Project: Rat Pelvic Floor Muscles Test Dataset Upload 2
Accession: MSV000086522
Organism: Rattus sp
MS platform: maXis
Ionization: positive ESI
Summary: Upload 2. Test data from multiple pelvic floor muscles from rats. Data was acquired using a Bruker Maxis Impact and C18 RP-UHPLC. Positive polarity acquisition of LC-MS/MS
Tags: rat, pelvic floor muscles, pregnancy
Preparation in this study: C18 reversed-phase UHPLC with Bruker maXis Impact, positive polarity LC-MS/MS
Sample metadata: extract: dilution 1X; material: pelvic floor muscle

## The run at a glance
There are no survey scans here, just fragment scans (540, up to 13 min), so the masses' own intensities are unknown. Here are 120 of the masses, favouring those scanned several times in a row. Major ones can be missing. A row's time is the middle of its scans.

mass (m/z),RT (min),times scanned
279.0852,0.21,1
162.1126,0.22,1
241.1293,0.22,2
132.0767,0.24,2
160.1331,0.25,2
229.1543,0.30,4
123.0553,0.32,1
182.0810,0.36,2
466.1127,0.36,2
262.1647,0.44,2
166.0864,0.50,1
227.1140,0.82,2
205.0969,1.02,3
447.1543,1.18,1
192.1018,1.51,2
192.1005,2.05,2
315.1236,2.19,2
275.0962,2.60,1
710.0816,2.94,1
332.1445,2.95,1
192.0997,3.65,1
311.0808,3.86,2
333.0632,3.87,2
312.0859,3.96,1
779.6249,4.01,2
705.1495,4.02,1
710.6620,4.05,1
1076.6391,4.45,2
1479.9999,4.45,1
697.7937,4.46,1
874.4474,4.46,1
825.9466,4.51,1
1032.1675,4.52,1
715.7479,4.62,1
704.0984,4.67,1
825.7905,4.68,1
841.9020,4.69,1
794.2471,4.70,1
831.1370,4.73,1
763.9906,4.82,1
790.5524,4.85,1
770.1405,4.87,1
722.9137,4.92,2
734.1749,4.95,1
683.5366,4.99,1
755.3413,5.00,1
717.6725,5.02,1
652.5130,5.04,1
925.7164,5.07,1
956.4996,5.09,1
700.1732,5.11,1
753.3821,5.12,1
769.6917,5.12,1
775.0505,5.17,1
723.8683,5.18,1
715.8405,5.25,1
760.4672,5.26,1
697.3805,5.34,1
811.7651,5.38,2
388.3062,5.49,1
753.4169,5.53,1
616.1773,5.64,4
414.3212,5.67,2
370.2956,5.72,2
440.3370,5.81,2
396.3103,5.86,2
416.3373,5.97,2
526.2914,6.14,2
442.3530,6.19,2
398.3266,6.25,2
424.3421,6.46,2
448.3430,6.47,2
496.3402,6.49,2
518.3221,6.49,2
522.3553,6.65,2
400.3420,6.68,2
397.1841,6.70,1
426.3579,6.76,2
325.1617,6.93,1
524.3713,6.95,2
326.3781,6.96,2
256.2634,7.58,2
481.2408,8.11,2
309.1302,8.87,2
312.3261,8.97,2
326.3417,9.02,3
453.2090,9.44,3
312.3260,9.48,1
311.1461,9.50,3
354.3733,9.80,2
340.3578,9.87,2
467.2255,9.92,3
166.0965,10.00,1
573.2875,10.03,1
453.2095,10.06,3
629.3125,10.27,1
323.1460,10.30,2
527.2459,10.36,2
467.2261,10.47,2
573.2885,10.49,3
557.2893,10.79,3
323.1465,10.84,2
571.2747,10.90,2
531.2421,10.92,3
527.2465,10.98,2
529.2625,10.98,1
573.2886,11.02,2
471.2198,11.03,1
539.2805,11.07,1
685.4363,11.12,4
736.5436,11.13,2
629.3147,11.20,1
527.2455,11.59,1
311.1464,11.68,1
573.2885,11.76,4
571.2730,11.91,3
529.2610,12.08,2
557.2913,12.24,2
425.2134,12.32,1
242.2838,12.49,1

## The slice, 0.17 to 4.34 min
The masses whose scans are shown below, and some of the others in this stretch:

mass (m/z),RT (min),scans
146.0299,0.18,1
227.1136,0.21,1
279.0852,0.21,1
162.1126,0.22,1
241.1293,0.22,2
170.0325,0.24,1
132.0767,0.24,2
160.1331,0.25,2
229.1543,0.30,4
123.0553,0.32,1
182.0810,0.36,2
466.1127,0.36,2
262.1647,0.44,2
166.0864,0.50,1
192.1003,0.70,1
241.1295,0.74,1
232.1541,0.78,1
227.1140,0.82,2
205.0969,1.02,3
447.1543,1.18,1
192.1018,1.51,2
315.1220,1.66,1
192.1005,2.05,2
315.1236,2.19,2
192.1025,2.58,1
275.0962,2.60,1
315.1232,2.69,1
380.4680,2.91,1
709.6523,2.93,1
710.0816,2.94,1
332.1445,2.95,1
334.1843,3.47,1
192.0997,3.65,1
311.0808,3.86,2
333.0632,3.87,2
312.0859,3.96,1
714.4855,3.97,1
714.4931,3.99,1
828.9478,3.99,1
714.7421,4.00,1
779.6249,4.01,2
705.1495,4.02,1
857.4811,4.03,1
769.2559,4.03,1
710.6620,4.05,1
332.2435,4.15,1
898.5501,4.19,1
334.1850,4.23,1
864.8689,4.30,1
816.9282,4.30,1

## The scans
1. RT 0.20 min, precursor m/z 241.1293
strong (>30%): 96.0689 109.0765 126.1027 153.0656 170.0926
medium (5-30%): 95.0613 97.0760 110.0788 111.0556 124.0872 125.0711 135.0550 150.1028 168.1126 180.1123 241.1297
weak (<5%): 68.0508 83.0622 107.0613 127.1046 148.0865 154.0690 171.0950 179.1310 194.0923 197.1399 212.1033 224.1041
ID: Putatively Anserine (C10H16N4O3, [M+H]+): Cn1cncc1CC(N=C(O)CCN)C(=O)O.
Peak assignments: m/z 95.0613 C5H7N2+ from *Cc1cncn1C; m/z 97.0760 C5H9N2+ from *Cc1cncn1C; m/z 107.0613 C6H7N2+; m/z 109.0765 C6H9N2+; m/z 111.0556 C5H7N2O+; m/z 124.0872 C6H10N3+; m/z 125.0711 C6H9N2O+; m/z 126.1027 C6H12N3+; m/z 135.0550 C7H7N2O+; m/z 148.0865 C8H10N3+; m/z 150.1028 C8H12N3+; m/z 153.0656 C7H9N2O2+ from *C(Cc1cncn1C)C(=O)O; m/z 168.1126 C8H14N3O+; m/z 170.0926 C7H12N3O2+; m/z 194.0923 C9H12N3O2+; m/z 197.1399 C9H17N4O+; m/z 212.1033 C9H14N3O3+; m/z 224.1041 C10H14N3O3+; m/z 241.1297 precursor

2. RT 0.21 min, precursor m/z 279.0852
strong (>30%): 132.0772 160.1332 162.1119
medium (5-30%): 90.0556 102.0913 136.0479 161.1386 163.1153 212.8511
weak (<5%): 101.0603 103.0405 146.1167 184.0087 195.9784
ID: Elutes with scan 1, and together they fit one molecule, C10H16N4O3, as [M+H]+ there and [M+K]+ here. The ion is then C10H16KN4O3+.

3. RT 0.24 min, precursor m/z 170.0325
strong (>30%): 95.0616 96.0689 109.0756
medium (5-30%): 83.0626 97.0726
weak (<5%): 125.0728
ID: Best ion formula, uncertain: C4H9KN3O2+. This ion alone may not settle the call. Much of the strong signal is not assigned to this ion.

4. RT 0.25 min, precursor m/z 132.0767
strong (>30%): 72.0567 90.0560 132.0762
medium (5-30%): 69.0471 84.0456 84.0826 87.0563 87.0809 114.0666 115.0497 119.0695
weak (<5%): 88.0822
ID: Level 2: Creatine | C4H9N3O2 | [M+H]+ | CN(CC(=O)O)C(=N)N.
Peak assignments: m/z 87.0563 C3H7N2O+; m/z 90.0560 C3H8NO2+; m/z 114.0666 C4H8N3O+; m/z 132.0762 precursor

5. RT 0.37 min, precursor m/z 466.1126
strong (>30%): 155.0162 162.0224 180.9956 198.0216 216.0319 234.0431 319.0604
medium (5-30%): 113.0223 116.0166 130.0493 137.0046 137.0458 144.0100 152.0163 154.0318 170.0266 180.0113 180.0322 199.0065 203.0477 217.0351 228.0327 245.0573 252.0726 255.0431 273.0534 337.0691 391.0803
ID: Likely formula C16H23N3O11S ([M+H]+, ion C16H24N3O11S+). (p = 0.85). Likely class: Carboxylic acids and derivatives.
Peak assignments: m/z 116.0166 C4H6NOS+; m/z 130.0493 C5H8NO3+; m/z 152.0163 C7H6NOS+; m/z 154.0318 C7H8NOS+; m/z 155.0162 C7H7O2S+; m/z 162.0224 C5H8NO3S+; m/z 170.0266 C7H8NO2S+; m/z 180.0113 C8H6NO2S+; m/z 180.0322 C5H10NO4S+; m/z 180.9956 C8H5O3S+; m/z 198.0216 C8H8NO3S+; m/z 199.0065 C8H7O4S+; m/z 228.0327 C9H10NO4S+; m/z 234.0431 C8H12NO5S+; m/z 252.0726 C15H12N2S+•; m/z 255.0431 C10H11N2O4S+; m/z 273.0534 C10H13N2O5S+; m/z 319.0604 C11H15N2O7S+; m/z 391.0803 C14H19N2O9S+

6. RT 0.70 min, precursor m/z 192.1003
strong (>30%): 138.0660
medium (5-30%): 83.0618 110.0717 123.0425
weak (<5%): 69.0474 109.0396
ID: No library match. No confident formula. Small ions: 138.0660 C6H8N3O+.

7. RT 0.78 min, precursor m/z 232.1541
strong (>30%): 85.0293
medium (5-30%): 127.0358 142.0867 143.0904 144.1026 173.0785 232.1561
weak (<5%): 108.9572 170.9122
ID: Ion formula C11H22NO4+; adduct and structure open. (p = 0.98). Likely class: Fatty Acyls. A better scan would help confirm this.
Peak assignments: m/z 85.0293 C4H5O2+; m/z 142.0867 C7H12NO2+; m/z 144.1026 C7H14NO2+; m/z 232.1561 precursor

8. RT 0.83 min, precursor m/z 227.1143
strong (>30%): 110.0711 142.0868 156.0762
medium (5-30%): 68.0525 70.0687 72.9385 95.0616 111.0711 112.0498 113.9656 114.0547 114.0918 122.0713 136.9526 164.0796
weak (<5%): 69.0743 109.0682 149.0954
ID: [M+H]+ of C9H14N4O3, probably Carnosine, NCCC(=O)NC(Cc1cnc[nH]1)C(=O)O. (p = 0.79).
Peak assignments: m/z 110.0711 C5H8N3+ histidine immonium; m/z 112.0498 C4H6N3O+; m/z 114.0547 C5H8NO2+; m/z 114.0918 C6H12NO+; m/z 122.0713 C6H8N3+; m/z 142.0868 C7H12NO2+; m/z 156.0762 C6H10N3O2+ from *NC(Cc1cnc[nH]1)C(=O)O
Ranked candidates for C9H14N4O3 [M+H]+: Carnosine, NCCC(=O)NC(Cc1cnc[nH]1)C(=O)O: 79%; not listed: 21%

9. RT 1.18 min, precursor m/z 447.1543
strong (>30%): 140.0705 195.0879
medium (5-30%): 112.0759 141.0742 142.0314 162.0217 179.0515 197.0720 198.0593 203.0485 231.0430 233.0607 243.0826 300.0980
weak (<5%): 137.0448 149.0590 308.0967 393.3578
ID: Likely formula C17H26N4O8S ([M+H]+, ion C17H27N4O8S+). (p = 0.72).
Peak assignments: m/z 112.0759 C6H10NO+; m/z 137.0448 C4H9O5+; m/z 140.0705 C7H10NO2+; m/z 142.0314 C6H8NOS+; m/z 149.0590 C9H9O2+; m/z 162.0217 C5H8NO3S+; m/z 179.0515 C8H9N3S+•; m/z 195.0879 C8H11N4O2+; m/z 198.0593 C9H12NO2S+; m/z 243.0826 C6H15N2O8+; m/z 300.0980 C15H14N3O4+

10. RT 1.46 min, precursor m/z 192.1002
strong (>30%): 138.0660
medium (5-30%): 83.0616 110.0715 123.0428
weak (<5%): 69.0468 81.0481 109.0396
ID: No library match. No confident formula. Small ions: 138.0660 C6H8N3O+.

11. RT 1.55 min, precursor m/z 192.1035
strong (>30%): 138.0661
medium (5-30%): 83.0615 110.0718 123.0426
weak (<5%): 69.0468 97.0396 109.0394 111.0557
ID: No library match. No confident formula.

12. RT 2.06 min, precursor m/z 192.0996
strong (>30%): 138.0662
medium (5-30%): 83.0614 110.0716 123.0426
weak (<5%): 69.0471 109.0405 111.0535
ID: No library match. No confident formula. Small ions: 138.0662 C6H8N3O+.

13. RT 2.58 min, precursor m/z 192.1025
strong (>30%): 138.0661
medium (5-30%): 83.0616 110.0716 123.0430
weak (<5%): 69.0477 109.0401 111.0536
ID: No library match. No confident formula.

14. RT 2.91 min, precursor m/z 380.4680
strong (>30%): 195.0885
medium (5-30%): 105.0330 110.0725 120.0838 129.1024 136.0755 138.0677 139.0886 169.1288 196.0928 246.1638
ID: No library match. No confident formula. Small ions: 136.0755 C8H10NO+, 129.1024 C6H13N2O+.

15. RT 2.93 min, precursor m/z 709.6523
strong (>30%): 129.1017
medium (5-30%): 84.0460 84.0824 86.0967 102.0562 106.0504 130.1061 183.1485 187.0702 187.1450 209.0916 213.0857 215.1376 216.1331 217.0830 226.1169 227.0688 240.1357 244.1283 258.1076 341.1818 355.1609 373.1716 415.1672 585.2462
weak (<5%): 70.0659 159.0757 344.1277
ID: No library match. No confident formula. Small ions: 106.0504 C3H8NO3+, 86.0967 C5H12N+.

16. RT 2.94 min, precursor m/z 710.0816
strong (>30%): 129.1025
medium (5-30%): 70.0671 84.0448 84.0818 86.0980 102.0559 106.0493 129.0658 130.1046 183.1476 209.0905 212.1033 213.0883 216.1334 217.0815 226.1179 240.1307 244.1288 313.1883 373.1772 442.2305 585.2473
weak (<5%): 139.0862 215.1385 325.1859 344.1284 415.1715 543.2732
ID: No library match. No confident formula. Small ions: 129.1025 C6H13N2O+, 129.0658 C5H9N2O2+, 84.0448 C4H6NO+.

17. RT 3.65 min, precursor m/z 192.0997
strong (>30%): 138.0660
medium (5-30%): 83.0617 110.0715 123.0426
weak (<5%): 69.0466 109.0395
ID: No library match. No confident formula. Small ions: 138.0660 C6H8N3O+.

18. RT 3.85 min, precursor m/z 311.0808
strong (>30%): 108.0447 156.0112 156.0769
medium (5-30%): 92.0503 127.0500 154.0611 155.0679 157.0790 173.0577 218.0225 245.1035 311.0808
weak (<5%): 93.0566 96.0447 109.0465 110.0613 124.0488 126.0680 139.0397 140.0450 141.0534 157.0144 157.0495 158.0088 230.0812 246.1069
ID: [M+H]+ of C12H14N4O4S, probably Sulfadimethoxine, COc1cc(NS(=O)(=O)c2ccc(N)cc2)nc(OC)n1. (p = 0.79). Likely class: Benzene and substituted derivatives.
Peak assignments: m/z 92.0503 C6H6N+ from *c1ccc(N)cc1; m/z 108.0447 C6H6NO+; m/z 127.0500 C5H7N2O2+; m/z 154.0611 C6H8N3O2+ from *Nc1cc(OC)nc(OC)n1; m/z 156.0112 C6H6NO2S+ from *S(=O)(=O)c1ccc(N)cc1; m/z 156.0769 C6H10N3O2+ from *Nc1cc(OC)nc(OC)n1; m/z 218.0225 C6H8N3O4S+ from *S(=O)(=O)Nc1cc(OC)nc(OC)n1; m/z 245.1035 C12H13N4O2+; m/z 311.0808 precursor
Ranked candidates for C12H14N4O4S [M+H]+: Sulfadimethoxine, COc1cc(NS(=O)(=O)c2ccc(N)cc2)nc(OC)n1: 79%; sulphamoprine, COc1cc(OC)nc(NS(=O)(=O)c2ccc(N)cc2)n1: 9%; Sulfadoxine, COc1ncnc(NS(=O)(=O)c2ccc(N)cc2)c1OC: 5%; not listed: 7%

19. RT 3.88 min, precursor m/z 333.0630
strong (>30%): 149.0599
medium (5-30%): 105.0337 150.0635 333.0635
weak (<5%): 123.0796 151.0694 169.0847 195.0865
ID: Elutes with scan 18, and together they fit one molecule, C12H14N4O4S, as [M+H]+ there and [M+Na]+ here. Tentatively Sulfadimethoxine, COc1cc(NS(=O)(=O)c2ccc(N)cc2)nc(OC)n1 (C12H14N4O4S, [M+Na]+). (p = 0.69). Likely class: Benzene and substituted derivatives. This ion alone may not settle the call.
Peak assignments: m/z 105.0337 C7H5O+; m/z 149.0599 C9H9O2+; m/z 333.0635 precursor

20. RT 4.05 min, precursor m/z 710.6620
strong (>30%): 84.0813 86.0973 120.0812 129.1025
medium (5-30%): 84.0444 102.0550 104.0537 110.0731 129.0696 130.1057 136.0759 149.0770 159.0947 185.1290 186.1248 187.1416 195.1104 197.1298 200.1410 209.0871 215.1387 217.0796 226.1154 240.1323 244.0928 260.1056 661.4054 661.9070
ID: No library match. No confident formula. Small ions: 136.0759 C8H10NO+, 129.1025 C6H13N2O+, 129.0696 C10H9+, 120.0812 C8H10N+, 102.0550 C4H8NO2+, 84.0813 C5H10N+, 84.0444 C4H6NO+. Commonly read as 136.0759 (tyrosine immonium), 120.0812 (phenylalanine immonium), 84.0813 (lysine or pipecolate immonium), though other structures fit.

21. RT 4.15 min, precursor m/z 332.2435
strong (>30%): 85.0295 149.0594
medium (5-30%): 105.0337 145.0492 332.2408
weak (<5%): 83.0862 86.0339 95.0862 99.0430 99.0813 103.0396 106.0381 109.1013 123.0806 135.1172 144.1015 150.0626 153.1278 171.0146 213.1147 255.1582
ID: Lipid: CAR 10:0;O (C17H33NO5, [M+H]+).
Peak assignments: m/z 105.0337 C7H5O+; m/z 144.1015 C7H14NO2+; m/z 145.0492 C6H9O4+; m/z 149.0594 C9H9O2+; m/z 332.2408 precursor

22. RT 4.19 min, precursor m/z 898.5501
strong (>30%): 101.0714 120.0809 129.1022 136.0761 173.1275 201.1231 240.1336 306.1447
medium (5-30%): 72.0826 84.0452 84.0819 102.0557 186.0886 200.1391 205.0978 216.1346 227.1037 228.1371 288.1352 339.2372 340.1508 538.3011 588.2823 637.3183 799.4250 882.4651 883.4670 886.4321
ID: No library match. No confident formula. Small ions: 136.0761 C8H10NO+, 129.1022 C6H13N2O+, 120.0809 C8H10N+, 101.0714 C4H9N2O+. Commonly read as 136.0761 (tyrosine immonium), 120.0809 (phenylalanine immonium), though other structures fit.

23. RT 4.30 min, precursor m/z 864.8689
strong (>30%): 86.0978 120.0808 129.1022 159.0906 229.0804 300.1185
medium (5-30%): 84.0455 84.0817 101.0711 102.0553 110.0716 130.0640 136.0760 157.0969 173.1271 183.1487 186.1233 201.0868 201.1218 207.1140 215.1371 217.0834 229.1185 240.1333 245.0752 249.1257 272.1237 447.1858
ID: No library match. No confident formula. Small ions: 157.0969 C7H13N2O2+, 136.0760 C8H10NO+, 129.1022 C6H13N2O+, 120.0808 C8H10N+, 110.0716 C5H8N3+, 102.0553 C4H8NO2+, 101.0711 C4H9N2O+. Commonly read as 136.0760 (tyrosine immonium), 120.0808 (phenylalanine immonium), 110.0716 (histidine immonium), though other structures fit.

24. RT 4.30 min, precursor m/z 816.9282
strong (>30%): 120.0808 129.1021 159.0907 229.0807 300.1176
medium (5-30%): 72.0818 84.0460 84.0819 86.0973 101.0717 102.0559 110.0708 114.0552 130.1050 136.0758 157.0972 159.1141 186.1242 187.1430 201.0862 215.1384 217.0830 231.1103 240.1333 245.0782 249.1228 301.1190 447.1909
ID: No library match. No confident formula. Small ions: 157.0972 C7H13N2O2+, 136.0758 C8H10NO+, 129.1021 C6H13N2O+, 120.0808 C8H10N+, 114.0552 C5H8NO2+. Commonly read as 120.0808 (phenylalanine immonium), though other structures fit.

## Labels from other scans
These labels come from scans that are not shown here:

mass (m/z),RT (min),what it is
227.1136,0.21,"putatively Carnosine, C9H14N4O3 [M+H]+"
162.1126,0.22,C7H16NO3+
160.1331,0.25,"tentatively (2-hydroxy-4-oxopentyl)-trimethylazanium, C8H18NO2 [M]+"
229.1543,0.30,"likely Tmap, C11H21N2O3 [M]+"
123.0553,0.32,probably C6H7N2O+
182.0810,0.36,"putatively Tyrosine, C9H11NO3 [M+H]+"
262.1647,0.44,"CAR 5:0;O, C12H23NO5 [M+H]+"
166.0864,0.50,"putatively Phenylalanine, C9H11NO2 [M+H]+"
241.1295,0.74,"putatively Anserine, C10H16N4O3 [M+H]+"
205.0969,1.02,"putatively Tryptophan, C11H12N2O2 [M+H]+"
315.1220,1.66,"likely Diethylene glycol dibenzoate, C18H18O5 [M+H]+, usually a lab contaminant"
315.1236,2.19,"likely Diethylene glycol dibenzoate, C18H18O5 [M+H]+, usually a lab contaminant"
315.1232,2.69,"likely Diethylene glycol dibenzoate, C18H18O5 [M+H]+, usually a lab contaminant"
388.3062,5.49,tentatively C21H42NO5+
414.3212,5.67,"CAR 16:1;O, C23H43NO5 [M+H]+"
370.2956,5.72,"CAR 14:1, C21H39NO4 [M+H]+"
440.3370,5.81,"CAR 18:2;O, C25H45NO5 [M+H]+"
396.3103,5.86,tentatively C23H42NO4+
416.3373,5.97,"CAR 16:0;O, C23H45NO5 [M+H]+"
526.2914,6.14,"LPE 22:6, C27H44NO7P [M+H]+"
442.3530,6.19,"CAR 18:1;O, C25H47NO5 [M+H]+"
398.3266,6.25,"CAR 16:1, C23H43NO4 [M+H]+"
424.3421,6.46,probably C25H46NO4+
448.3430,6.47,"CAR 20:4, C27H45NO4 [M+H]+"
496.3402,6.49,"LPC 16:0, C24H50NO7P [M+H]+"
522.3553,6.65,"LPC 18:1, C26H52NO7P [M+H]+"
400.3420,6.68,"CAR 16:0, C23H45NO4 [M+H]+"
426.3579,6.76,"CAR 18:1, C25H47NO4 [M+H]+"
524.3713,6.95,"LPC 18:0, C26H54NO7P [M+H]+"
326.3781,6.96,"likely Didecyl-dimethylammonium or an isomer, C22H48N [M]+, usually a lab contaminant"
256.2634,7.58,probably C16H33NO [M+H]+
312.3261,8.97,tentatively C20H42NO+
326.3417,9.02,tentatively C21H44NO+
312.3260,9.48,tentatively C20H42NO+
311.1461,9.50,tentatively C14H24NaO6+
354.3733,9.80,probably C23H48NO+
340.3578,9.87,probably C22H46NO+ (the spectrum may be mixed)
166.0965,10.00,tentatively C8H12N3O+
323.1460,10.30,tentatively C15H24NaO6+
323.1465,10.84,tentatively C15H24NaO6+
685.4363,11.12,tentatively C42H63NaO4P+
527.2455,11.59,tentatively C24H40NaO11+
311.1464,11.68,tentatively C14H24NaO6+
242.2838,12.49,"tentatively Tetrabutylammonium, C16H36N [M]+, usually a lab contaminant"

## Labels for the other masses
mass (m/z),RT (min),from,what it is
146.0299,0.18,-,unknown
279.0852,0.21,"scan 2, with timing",probably [M+K]+ of the molecule that gives 241.1293 (putatively Anserine)
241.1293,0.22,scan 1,"putatively Anserine, C10H16N4O3 [M+H]+"
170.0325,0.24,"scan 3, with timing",probably [M+K]+ of the molecule that gives 132.0767 (putatively Creatine)
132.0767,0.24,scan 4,"putatively Creatine, C4H9N3O2 [M+H]+"
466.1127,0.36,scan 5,probably C16H23N3O11S [M+H]+
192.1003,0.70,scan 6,unknown
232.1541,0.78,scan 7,probably C11H22NO4+
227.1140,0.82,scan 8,"likely Carnosine, C9H14N4O3 [M+H]+"
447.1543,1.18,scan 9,probably C17H26N4O8S [M+H]+
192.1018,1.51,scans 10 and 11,unknown
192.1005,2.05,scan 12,unknown
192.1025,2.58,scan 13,unknown
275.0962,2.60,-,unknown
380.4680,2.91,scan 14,unknown
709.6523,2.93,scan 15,unknown
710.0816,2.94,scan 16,unknown
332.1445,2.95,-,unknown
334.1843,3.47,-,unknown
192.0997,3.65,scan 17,unknown
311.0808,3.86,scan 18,"likely Sulfadimethoxine, C12H14N4O4S [M+H]+, often an added standard"
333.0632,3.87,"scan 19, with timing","probably [M+Na]+ of the molecule that gives 311.0808 (likely Sulfadimethoxine), often an added standard"
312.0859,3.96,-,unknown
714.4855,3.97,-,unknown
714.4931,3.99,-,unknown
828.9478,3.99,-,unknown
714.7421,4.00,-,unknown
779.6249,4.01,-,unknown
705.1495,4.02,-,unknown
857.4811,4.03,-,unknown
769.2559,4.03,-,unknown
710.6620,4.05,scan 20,unknown
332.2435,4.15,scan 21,"CAR 10:0;O, C17H33NO5 [M+H]+"
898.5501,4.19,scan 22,unknown
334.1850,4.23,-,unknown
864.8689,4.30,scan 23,unknown
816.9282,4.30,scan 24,unknown
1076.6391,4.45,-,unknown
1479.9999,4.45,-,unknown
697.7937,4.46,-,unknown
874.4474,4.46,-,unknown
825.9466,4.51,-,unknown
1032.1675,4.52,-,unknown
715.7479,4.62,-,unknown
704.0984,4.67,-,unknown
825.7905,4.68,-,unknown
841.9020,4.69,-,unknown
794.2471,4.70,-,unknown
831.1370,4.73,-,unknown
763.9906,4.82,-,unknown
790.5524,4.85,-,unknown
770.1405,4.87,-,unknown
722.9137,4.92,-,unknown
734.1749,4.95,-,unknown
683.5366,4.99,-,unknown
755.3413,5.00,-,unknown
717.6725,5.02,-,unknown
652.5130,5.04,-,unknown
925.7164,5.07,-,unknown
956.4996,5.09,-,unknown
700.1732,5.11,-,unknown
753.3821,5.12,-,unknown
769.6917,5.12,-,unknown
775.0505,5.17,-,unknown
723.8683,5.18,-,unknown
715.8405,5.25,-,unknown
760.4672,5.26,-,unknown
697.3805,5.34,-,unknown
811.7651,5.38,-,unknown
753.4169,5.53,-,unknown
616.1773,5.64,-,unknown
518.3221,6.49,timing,probably [M+Na]+ of the molecule that gives 496.3402 (LPC 16:0)
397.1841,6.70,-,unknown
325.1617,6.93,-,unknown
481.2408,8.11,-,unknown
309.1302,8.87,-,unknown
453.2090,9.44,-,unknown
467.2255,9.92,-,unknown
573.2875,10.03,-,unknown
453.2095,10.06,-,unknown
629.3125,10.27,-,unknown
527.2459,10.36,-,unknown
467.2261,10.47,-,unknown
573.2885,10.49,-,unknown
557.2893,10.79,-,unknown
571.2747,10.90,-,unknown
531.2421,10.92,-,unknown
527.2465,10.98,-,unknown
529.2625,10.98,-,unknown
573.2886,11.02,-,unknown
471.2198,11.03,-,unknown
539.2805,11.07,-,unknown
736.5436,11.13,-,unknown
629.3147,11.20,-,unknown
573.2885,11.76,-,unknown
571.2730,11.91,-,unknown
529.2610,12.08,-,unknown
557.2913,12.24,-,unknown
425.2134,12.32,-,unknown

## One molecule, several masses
- At 0.22 min, 2 masses probably come from one molecule, putatively Anserine (C10H16N4O3): 241.1293 [M+H]+ and 279.0852 [M+K]+.
- At 0.24 min, 2 masses probably come from one molecule, putatively Creatine (C4H9N3O2): 132.0767 [M+H]+ and 170.0325 [M+K]+.
- At 3.86 min, 2 masses probably come from one molecule, likely Sulfadimethoxine (C12H14N4O4S), often an added standard: 311.0808 [M+H]+ and 333.0632 [M+Na]+.
- At 6.49 min, 2 masses probably come from one molecule, LPC 16:0 (C24H50NO7P): 496.3402 [M+H]+ and 518.3221 [M+Na]+.